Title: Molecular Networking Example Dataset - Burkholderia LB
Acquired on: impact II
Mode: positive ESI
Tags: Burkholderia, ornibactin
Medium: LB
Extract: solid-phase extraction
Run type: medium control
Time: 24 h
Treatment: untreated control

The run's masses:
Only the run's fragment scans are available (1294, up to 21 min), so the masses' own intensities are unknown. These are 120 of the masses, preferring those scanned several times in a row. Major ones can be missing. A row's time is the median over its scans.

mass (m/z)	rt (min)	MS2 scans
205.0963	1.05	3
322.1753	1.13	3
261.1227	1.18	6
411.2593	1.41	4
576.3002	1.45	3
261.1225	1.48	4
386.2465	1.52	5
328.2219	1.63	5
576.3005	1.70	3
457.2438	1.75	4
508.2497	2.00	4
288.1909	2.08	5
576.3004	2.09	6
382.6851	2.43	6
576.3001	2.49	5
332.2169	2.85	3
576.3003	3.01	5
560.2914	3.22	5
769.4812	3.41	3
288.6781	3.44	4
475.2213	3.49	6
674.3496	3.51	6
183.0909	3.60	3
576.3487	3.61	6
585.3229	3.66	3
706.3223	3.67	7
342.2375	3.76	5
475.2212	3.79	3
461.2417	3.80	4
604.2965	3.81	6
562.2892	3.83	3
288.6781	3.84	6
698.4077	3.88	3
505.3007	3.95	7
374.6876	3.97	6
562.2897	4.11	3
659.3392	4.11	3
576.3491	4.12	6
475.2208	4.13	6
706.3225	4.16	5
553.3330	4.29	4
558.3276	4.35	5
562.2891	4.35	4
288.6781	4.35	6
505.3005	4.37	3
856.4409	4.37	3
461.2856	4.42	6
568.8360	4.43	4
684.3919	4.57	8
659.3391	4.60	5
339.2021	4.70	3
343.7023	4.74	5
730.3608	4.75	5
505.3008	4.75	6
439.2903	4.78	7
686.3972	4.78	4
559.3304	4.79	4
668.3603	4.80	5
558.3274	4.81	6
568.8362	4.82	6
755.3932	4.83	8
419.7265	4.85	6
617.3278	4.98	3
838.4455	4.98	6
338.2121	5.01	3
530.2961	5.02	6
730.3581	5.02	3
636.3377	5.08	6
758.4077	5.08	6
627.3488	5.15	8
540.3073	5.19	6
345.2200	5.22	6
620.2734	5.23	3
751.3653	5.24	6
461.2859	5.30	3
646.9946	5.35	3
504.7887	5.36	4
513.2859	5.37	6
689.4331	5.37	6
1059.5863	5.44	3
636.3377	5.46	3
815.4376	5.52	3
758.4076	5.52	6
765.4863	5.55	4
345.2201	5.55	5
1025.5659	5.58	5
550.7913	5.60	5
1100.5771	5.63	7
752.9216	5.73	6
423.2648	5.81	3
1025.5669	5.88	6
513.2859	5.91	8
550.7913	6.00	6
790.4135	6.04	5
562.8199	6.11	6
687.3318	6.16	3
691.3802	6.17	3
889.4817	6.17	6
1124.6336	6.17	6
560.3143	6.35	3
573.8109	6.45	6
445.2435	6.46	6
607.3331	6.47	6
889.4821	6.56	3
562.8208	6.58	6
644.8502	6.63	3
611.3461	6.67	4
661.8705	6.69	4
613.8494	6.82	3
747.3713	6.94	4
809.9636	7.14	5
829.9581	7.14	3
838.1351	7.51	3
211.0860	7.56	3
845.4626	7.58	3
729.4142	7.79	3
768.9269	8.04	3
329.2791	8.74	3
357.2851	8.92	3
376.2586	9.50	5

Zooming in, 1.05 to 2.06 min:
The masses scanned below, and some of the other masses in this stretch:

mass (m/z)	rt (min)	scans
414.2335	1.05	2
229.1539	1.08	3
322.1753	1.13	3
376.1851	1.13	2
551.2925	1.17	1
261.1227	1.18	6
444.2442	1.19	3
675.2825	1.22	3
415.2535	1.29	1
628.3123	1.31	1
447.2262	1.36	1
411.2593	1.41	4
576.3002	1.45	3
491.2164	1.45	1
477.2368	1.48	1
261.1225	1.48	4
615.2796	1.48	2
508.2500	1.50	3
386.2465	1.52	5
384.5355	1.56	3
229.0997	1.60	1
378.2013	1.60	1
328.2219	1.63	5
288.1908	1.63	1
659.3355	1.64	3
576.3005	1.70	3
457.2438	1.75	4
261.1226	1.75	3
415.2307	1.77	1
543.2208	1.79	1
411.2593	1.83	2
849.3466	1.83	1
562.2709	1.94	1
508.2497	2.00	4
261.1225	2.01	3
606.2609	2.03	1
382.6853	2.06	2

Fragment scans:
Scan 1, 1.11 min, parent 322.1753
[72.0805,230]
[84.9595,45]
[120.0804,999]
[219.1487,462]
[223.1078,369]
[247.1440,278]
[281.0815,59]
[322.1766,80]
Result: [M+H]+ of C16H23N3O4; probably Val-Phe-Gly, CC(C)C(N)C(=O)NC(Cc1ccccc1)C(=O)NCC(=O)O or a near isomer. Class: Polypeptides.
Peaks:
  322.1766 = C16H24N3O4+ precursor
  247.1440 = C14H19N2O2+ (C2H5NO2 lost)
  223.1078 = C11H15N2O3+ (C5H9NO lost)
  219.1487 = C13H19N2O+
  120.0804 = C8H10N+
  72.0805 = C4H10N+

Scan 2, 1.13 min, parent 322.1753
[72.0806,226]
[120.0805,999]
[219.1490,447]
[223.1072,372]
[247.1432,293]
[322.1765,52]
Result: [M+H]+ of C16H23N3O4; probably Val-Phe-Gly, CC(C)C(N)C(=O)NC(Cc1ccccc1)C(=O)NCC(=O)O or a near isomer. Class: Polypeptides.
Peaks:
  322.1765 = C16H24N3O4+ precursor
  247.1432 = C14H19N2O2+ (C2H5NO2 lost)
  223.1072 = C11H15N2O3+ (C5H9NO lost)
  219.1490 = C13H19N2O+
  120.0805 = C8H10N+
  72.0806 = C4H10N+

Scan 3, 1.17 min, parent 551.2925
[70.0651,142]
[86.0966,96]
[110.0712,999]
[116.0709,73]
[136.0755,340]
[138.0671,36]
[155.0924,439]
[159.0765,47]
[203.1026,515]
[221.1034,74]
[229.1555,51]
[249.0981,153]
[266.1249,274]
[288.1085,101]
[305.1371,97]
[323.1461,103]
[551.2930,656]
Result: Ion C24H39N8O7+, likely [M+H]+ of C24H38N8O7; structure open. Class: Polypeptides.
Peaks:
  551.2930 = C24H39N8O7+ precursor
  323.1461 = C13H19N6O4+
  305.1371 = C17H21O5+
  288.1085 = C13H14N5O3+
  266.1249 = C11H16N5O3+
  249.0981 = C11H13N4O3+
  221.1034 = C10H13N4O2+
  203.1026 = C8H15N2O4+
  159.0765 = C6H11N2O3+
  155.0924 = C6H11N4O+
  136.0755 = C8H10NO+
  116.0709 = C5H10NO2+
  110.0712 = C5H8N3+
  86.0966 = C5H12N+
  70.0651 = C4H8N+
Chance of each structure for C24H38N8O7 [M+H]+:
  CC(C)CC(NC(=O)CNC(=O)C(CCC(N)=O)NC(=O)C(N)Cc1cnc[nH]1)C(=O)N1CCCC1C(=O)O (in silico): 0.08
  CCC(C)C(NC(=O)CNC(=O)C(CCC(N)=O)NC(=O)C(N)Cc1cnc[nH]1)C(=O)N1CCCC1C(=O)O (in silico): 0.07
  not listed: 0.85

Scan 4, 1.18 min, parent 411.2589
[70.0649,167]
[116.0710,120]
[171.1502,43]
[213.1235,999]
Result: [M+H]+ of C20H34N4O5; probably CC(C)C(N)C(=O)NC(C(=O)N1CCCC1C(=O)N1CCCC1C(=O)O)C(C)C or a near isomer. Class: Polypeptides.
Peaks:
  213.1235 = C10H17N2O3+
  116.0710 = C5H10NO2+
  70.0649 = C4H8N+

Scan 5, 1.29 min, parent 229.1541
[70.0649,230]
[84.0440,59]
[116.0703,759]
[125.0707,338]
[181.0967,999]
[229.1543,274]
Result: Ion C11H21N2O3+, likely [M+H]+ of C11H20N2O3; structure open. Class: Carboxylic acids and derivatives.
Peaks:
  229.1543 = C11H21N2O3+ precursor
  181.0967 = C9H13N2O2+
  125.0707 = C6H9N2O+
  116.0703 = C5H10NO2+
  84.0440 = C4H6NO+
  70.0649 = C4H8N+

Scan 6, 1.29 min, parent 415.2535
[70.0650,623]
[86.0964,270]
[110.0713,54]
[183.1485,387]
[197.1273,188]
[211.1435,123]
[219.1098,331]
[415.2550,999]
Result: Ion C19H35N4O6+, likely [M+H]+ of C19H34N4O6; structure open. Class: Polypeptides.
Peaks:
  415.2550 = C19H35N4O6+ precursor
  211.1435 = C11H19N2O2+
  197.1273 = C10H17N2O2+
  183.1485 = C10H19N2O+
  110.0713 = C5H8N3+
  86.0964 = C5H12N+
  70.0650 = C4H8N+
Chance of each structure for C19H34N4O6 [M+H]+:
  CC(C)CC(NC(=O)C1CCCN1C(=O)C(N)C(C)C)C(=O)NC(CO)C(=O)O (in silico): 0.08
  CCC(C)C(NC(=O)C1CCCN1C(=O)C(N)C(C)C)C(=O)NC(CO)C(=O)O (in silico): 0.06
  not listed: 0.86

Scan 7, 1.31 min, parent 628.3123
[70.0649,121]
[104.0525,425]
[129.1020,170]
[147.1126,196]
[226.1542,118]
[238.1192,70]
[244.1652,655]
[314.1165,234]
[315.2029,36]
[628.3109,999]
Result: Ion formula C27H46N7O8S+; adduct and structure open. Class: Polypeptides.
Peaks:
  628.3109 = C27H46N7O8S+ precursor
  315.2029 = C14H27N4O4+
  244.1652 = C11H22N3O3+
  226.1542 = C11H20N3O2+
  147.1126 = C6H15N2O2+
  129.1020 = C6H13N2O+
  104.0525 = C4H10NS+
  70.0649 = C4H8N+

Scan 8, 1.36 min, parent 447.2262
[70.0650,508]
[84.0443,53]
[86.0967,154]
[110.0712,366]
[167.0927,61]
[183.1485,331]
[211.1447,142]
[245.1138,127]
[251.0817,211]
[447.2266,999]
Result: Ion formula probably C19H35N4O6S+.
Peaks:
  447.2266 = C19H35N4O6S+ precursor
  245.1138 = C10H17N2O5+
  211.1447 = C11H19N2O2+
  183.1485 = C10H19N2O+
  167.0927 = C7H11N4O+
  110.0712 = C5H8N3+
  86.0967 = C5H12N+
  84.0443 = C4H6NO+
  70.0650 = C4H8N+

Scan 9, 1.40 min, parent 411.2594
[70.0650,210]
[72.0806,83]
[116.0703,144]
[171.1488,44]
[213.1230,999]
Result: [M+H]+ of C20H34N4O5; probably CC(C)C(N)C(=O)NC(C(=O)N1CCCC1C(=O)N1CCCC1C(=O)O)C(C)C or a near isomer. Class: Polypeptides.
Peaks:
  213.1230 = C10H17N2O3+
  171.1488 = C9H19N2O+
  116.0703 = C5H10NO2+
  72.0806 = C4H10N+
  70.0650 = C4H8N+

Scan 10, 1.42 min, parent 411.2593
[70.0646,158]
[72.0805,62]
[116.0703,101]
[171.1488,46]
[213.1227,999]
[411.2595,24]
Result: [M+H]+ of C20H34N4O5; probably CC(C)C(N)C(=O)NC(C(=O)N1CCCC1C(=O)N1CCCC1C(=O)O)C(C)C or a near isomer. Class: Polypeptides.
Peaks:
  411.2595 = C20H35N4O5+ precursor
  213.1227 = C10H17N2O3+
  171.1488 = C9H19N2O+
  116.0703 = C5H10NO2+
  72.0805 = C4H10N+
  70.0646 = C4H8N+

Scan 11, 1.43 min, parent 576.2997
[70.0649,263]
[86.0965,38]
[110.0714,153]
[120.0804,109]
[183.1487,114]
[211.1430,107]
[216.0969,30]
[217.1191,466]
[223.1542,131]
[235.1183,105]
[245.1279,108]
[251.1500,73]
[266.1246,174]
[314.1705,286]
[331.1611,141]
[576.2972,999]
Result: By mass alone: 120.0804 C8H10N+, 110.0714 C5H8N3+, 86.0965 C5H12N+, 70.0649 C4H8N+. Possible markers: 120.0804 (phenylalanine immonium), 110.0714 (histidine immonium), 70.0649 (proline immonium).

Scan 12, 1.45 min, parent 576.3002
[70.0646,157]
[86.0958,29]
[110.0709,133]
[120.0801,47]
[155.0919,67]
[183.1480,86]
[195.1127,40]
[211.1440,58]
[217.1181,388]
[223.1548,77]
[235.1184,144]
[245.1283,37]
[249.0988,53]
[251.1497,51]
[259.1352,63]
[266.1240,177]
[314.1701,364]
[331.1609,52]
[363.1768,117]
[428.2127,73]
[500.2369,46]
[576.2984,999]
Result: By mass alone: 120.0801 C8H10N+, 110.0709 C5H8N3+, 86.0958 C5H12N+, 70.0646 C4H8N+. Possible markers: 110.0709 (histidine immonium), 70.0646 (proline immonium).

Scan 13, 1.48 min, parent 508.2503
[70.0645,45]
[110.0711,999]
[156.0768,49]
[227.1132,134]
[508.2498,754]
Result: Ion formula C22H34N7O7+; adduct and structure open. Class: Polypeptides. This scan alone may not settle the call.
Peaks:
  508.2498 = C22H34N7O7+ precursor
  156.0768 = C6H10N3O2+
  110.0711 = C5H8N3+
  70.0645 = C4H8N+

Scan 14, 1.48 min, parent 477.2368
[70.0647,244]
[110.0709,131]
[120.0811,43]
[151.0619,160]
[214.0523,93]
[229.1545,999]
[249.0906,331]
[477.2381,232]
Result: Ion formula C20H37N4O7S+; adduct and structure open. Class: Polypeptides.
Peaks:
  477.2381 = C20H37N4O7S+ precursor
  229.1545 = C11H21N2O3+
  151.0619 = C6H7N4O+
  120.0811 = C8H10N+
  110.0709 = C5H8N3+
  70.0647 = C4H8N+

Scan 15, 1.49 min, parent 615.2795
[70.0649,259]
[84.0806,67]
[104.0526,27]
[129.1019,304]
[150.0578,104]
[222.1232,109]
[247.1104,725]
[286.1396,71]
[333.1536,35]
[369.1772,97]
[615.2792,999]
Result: Ion C26H43N6O9S+, likely [M+H]+ of C26H42N6O9S; structure open. Class: Polypeptides.
Peaks:
  615.2792 = C26H43N6O9S+ precursor
  369.1772 = C16H25N4O6+
  286.1396 = C12H20N3O5+
  222.1232 = C11H16N3O2+
  150.0578 = C5H12NO2S+
  129.1019 = C6H13N2O+
  84.0806 = C5H10N+
  70.0649 = C4H8N+
Chance of each structure for C26H42N6O9S [M+H]+:
  CSCCC(NC(=O)C1CCCN1C(=O)C(CCC(=O)O)NC(=O)C(CCCCN)NC(=O)C1CCC(=O)N1)C(=O)O (in silico): 0.21
  not listed: 0.79

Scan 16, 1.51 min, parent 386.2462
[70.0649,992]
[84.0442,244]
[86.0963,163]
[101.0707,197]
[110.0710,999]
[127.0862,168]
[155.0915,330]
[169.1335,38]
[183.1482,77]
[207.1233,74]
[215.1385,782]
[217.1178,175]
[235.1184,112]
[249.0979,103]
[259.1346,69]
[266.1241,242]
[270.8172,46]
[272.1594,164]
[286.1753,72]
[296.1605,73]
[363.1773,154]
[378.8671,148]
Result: Formula candidates: C19H36N3O3S+ 0.08. By mass alone: 127.0862 C6H11N2O+, 110.0710 C5H8N3+, 101.0707 C4H9N2O+, 86.0963 C5H12N+, 84.0442 C4H6NO+, 70.0649 C4H8N+. Possible markers: 110.0710 (histidine immonium), 86.0963 (leucine or isoleucine immonium), 84.0442 (glutamate or glutamine fragment).

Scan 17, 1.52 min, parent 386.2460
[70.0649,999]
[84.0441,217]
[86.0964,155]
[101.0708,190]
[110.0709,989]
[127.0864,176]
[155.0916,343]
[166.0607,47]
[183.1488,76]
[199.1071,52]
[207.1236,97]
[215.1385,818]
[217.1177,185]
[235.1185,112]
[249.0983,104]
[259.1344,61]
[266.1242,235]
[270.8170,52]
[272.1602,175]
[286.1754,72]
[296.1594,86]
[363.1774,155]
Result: By mass alone: 127.0864 C6H11N2O+, 110.0709 C5H8N3+, 101.0708 C4H9N2O+, 86.0964 C5H12N+, 84.0441 C4H6NO+, 70.0649 C4H8N+. Possible markers: 110.0709 (histidine immonium), 86.0964 (leucine or isoleucine immonium), 84.0441 (glutamate or glutamine fragment).

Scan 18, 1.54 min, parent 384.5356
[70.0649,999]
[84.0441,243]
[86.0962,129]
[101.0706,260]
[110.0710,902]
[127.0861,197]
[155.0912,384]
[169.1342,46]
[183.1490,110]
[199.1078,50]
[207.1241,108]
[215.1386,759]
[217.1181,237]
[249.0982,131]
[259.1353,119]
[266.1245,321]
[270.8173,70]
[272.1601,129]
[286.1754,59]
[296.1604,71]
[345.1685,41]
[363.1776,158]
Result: By mass alone: 127.0861 C6H11N2O+, 110.0710 C5H8N3+, 101.0706 C4H9N2O+, 86.0962 C5H12N+, 84.0441 C4H6NO+, 70.0649 C4H8N+. Possible markers: 110.0710 (histidine immonium), 84.0441 (glutamate or glutamine fragment), 70.0649 (proline immonium).

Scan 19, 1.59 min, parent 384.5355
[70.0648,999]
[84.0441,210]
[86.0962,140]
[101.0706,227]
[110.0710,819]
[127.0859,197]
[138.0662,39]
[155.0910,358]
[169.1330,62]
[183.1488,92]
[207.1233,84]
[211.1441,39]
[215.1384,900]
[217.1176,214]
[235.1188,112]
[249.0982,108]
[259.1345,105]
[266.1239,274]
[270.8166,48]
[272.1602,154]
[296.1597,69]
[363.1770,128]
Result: By mass alone: 169.1330 C9H17N2O+, 110.0710 C5H8N3+, 101.0706 C4H9N2O+, 86.0962 C5H12N+, 84.0441 C4H6NO+, 70.0648 C4H8N+. Possible markers: 110.0710 (histidine immonium), 84.0441 (glutamate or glutamine fragment), 70.0648 (proline immonium).

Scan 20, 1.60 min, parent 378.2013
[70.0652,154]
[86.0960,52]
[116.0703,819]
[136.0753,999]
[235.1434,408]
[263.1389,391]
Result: Ion C19H28N3O5+, likely [M+H]+ of C19H27N3O5; structure open. Class: Carboxylic acids and derivatives.
Peaks:
  263.1389 = C14H19N2O3+
  235.1434 = C13H19N2O2+
  136.0753 = C8H10NO+
  116.0703 = C5H10NO2+
  86.0960 = C5H12N+
  70.0652 = C4H8N+
Chance of each structure for C19H27N3O5 [M+H]+:
  Val-Tyr-Pro, CC(C)C(N)C(=O)NC(Cc1ccc(O)cc1)C(=O)N1CCCC1C(=O)O: 0.27
  Tyr-Val-Pro, CC(C)C(NC(=O)C(N)Cc1ccc(O)cc1)C(=O)N1CCCC1C(=O)O: 0.20
  not listed: 0.53

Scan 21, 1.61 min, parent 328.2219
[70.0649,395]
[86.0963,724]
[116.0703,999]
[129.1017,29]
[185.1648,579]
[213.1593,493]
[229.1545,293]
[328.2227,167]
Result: Ion C16H30N3O4+, likely [M+H]+ of C16H29N3O4; structure open. Class: Carboxylic acids and derivatives.
Peaks:
  328.2227 = C16H30N3O4+ precursor
  229.1545 = C11H21N2O3+ (C5H9NO lost)
  213.1593 = C11H21N2O2+
  185.1648 = C10H21N2O+
  116.0703 = C5H10NO2+
  86.0963 = C5H12N+
  70.0649 = C4H8N+
Chance of each structure for C16H29N3O4 [M+H]+:
  Ile-Val-Pro, CCC(C)C(N)C(=O)NC(C(=O)N1CCCC1C(=O)O)C(C)C: 0.10
  Val-Ile-Pro, CCC(C)C(NC(=O)C(N)C(C)C)C(=O)N1CCCC1C(=O)O: 0.08
  Leu-Val-Pro, CC(C)CC(N)C(=O)NC(C(=O)N1CCCC1C(=O)O)C(C)C: 0.06
  Val-Leu-Pro, CC(C)CC(NC(=O)C(N)C(C)C)C(=O)N1CCCC1C(=O)O: 0.04
  not listed: 0.72

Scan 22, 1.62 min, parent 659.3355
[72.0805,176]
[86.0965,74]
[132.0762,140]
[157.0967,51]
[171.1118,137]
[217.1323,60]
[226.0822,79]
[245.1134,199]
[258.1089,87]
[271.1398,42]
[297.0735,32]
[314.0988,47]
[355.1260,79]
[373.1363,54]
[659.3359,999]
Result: Ion C27H47N8O11+, likely [M+H]+ of C27H46N8O11; structure open.
Peaks:
  659.3359 = C27H47N8O11+ precursor
  355.1260 = C15H15N8O3+
  271.1398 = C11H19N4O4+
  217.1323 = C13H17N2O+
  171.1118 = C8H15N2O2+
  157.0967 = C7H13N2O2+
  132.0762 = C4H10N3O2+
  86.0965 = C5H12N+
  72.0805 = C4H10N+

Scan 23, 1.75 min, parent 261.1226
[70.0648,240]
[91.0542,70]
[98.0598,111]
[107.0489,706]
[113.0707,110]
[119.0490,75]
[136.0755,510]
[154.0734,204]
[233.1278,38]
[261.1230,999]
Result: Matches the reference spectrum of cyclo(tyrosyl-prolyl). Formula C14H16N2O3, ion [M+H]+, structure Oc1ccc(CC2N=C(O)C3CCCN3C2=O)cc1. Class: Organic acids and derivatives / Carboxylic acids and derivatives.
Peaks:
  261.1230 = C14H17N2O3+ precursor
  233.1278 = C13H17N2O2+ (CO lost)
  154.0734 = C7H10N2O2+•
  136.0755 = C8H10NO+ tyrosine immonium
  119.0490 = C8H7O+
  113.0707 = C5H9N2O+
  107.0489 = C7H7O+ hydroxybenzyl
  98.0598 = C5H8NO+
  91.0542 = C7H7+ benzyl/tropylium
  70.0648 = C4H8N+ pyrrolinium (proline/pyrrolidine immonium)

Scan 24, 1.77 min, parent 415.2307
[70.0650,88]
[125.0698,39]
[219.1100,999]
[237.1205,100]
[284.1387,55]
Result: Ion formula C20H32N4NaO4+; adduct and structure open.
Peaks:
  237.1205 = C10H18N2NaO3+
  219.1100 = C10H16N2NaO2+
  70.0650 = C4H8N+

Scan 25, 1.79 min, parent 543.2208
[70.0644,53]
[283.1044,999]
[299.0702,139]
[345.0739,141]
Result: Comes out with scan 23, and together they fit one molecule, C14H16N2O3, as [M+H]+ there and [2M+Na]+ here. That would make the ion C28H32N4NaO6+.
Peaks:
  299.0702 = C20H11O3+
  283.1044 = C14H16N2NaO3+
  70.0644 = C4H8N+

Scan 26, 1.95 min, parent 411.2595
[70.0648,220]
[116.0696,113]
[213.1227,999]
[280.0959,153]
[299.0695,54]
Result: Ion C20H35N4O5+, likely [M+H]+ of C20H34N4O5; structure open. Class: Polypeptides.
Peaks:
  213.1227 = C10H17N2O3+
  116.0696 = C5H10NO2+
  70.0648 = C4H8N+
Chance of each structure for C20H34N4O5 [M+H]+:
  CC(C)C(N)C(=O)NC(C(=O)N1CCCC1C(=O)N1CCCC1C(=O)O)C(C)C: 0.49
  not listed: 0.51

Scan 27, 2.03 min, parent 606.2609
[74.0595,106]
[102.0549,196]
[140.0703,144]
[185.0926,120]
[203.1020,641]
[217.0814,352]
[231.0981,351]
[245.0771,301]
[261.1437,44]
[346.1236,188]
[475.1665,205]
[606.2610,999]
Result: Ion C24H40N5O13+, likely [M+H]+ of C24H39N5O13; structure open.
Peaks:
  606.2610 = C24H40N5O13+ precursor
  475.1665 = C18H27N4O11+
  346.1236 = C13H20N3O8+
  261.1437 = C11H21N2O5+
  245.0771 = C9H13N2O6+
  231.0981 = C9H15N2O5+
  217.0814 = C8H13N2O5+
  203.1020 = C8H15N2O4+
  185.0926 = C8H13N2O3+
  140.0703 = C7H10NO2+
  102.0549 = C4H8NO2+
  74.0595 = C3H8NO+

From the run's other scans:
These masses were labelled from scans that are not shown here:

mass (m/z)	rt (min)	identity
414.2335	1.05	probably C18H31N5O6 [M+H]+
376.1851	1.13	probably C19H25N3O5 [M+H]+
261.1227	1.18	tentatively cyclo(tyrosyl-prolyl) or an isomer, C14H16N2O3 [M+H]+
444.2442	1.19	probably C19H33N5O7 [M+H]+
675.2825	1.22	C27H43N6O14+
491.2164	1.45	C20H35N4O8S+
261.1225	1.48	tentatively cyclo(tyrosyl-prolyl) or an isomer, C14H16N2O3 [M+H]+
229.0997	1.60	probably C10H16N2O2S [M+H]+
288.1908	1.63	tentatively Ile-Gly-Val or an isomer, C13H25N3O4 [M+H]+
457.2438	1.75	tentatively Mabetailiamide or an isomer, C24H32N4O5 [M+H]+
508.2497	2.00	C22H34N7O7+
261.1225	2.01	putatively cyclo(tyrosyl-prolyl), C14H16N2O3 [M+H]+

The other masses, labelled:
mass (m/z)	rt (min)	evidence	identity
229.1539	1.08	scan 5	probably C11H20N2O3 [M+H]+
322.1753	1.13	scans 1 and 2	likely Val-Phe-Gly or an isomer, C16H23N3O4 [M+H]+
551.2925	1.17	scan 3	probably C24H38N8O7 [M+H]+
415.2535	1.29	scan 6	probably C19H34N4O6 [M+H]+
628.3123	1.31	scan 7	C27H46N7O8S+
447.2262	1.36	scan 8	tentatively C19H35N4O6S+
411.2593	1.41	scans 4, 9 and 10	likely CC(C)C(N)C(=O)NC(C(=O)N1CCCC1C(=O)N1CCCC1C(=O)O)C(C)C or an isomer, C20H34N4O5 [M+H]+
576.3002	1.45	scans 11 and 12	unknown
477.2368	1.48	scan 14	C20H37N4O7S+
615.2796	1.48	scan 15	probably C26H42N6O9S [M+H]+
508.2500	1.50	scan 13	probably C22H34N7O7+
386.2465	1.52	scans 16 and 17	unknown
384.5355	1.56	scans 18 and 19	unknown
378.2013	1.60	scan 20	probably C19H27N3O5 [M+H]+
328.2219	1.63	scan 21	probably C16H29N3O4 [M+H]+
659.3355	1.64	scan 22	probably C27H46N8O11 [M+H]+
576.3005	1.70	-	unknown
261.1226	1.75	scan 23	putatively cyclo(tyrosyl-prolyl), C14H16N2O3 [M+H]+
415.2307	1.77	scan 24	C20H32N4NaO4+
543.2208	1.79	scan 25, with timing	probably [2M+Na]+ of the molecule that gives 261.1226 (putatively cyclo(tyrosyl-prolyl))
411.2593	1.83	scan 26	probably C20H34N4O5 [M+H]+
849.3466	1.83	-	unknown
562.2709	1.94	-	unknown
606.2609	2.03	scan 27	probably C24H39N5O13 [M+H]+
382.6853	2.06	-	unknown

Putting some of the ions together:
- At 1.75 min, 2 masses probably come from one molecule, putatively cyclo(tyrosyl-prolyl) (C14H16N2O3): 261.1226 [M+H]+ and 543.2208 [2M+Na]+.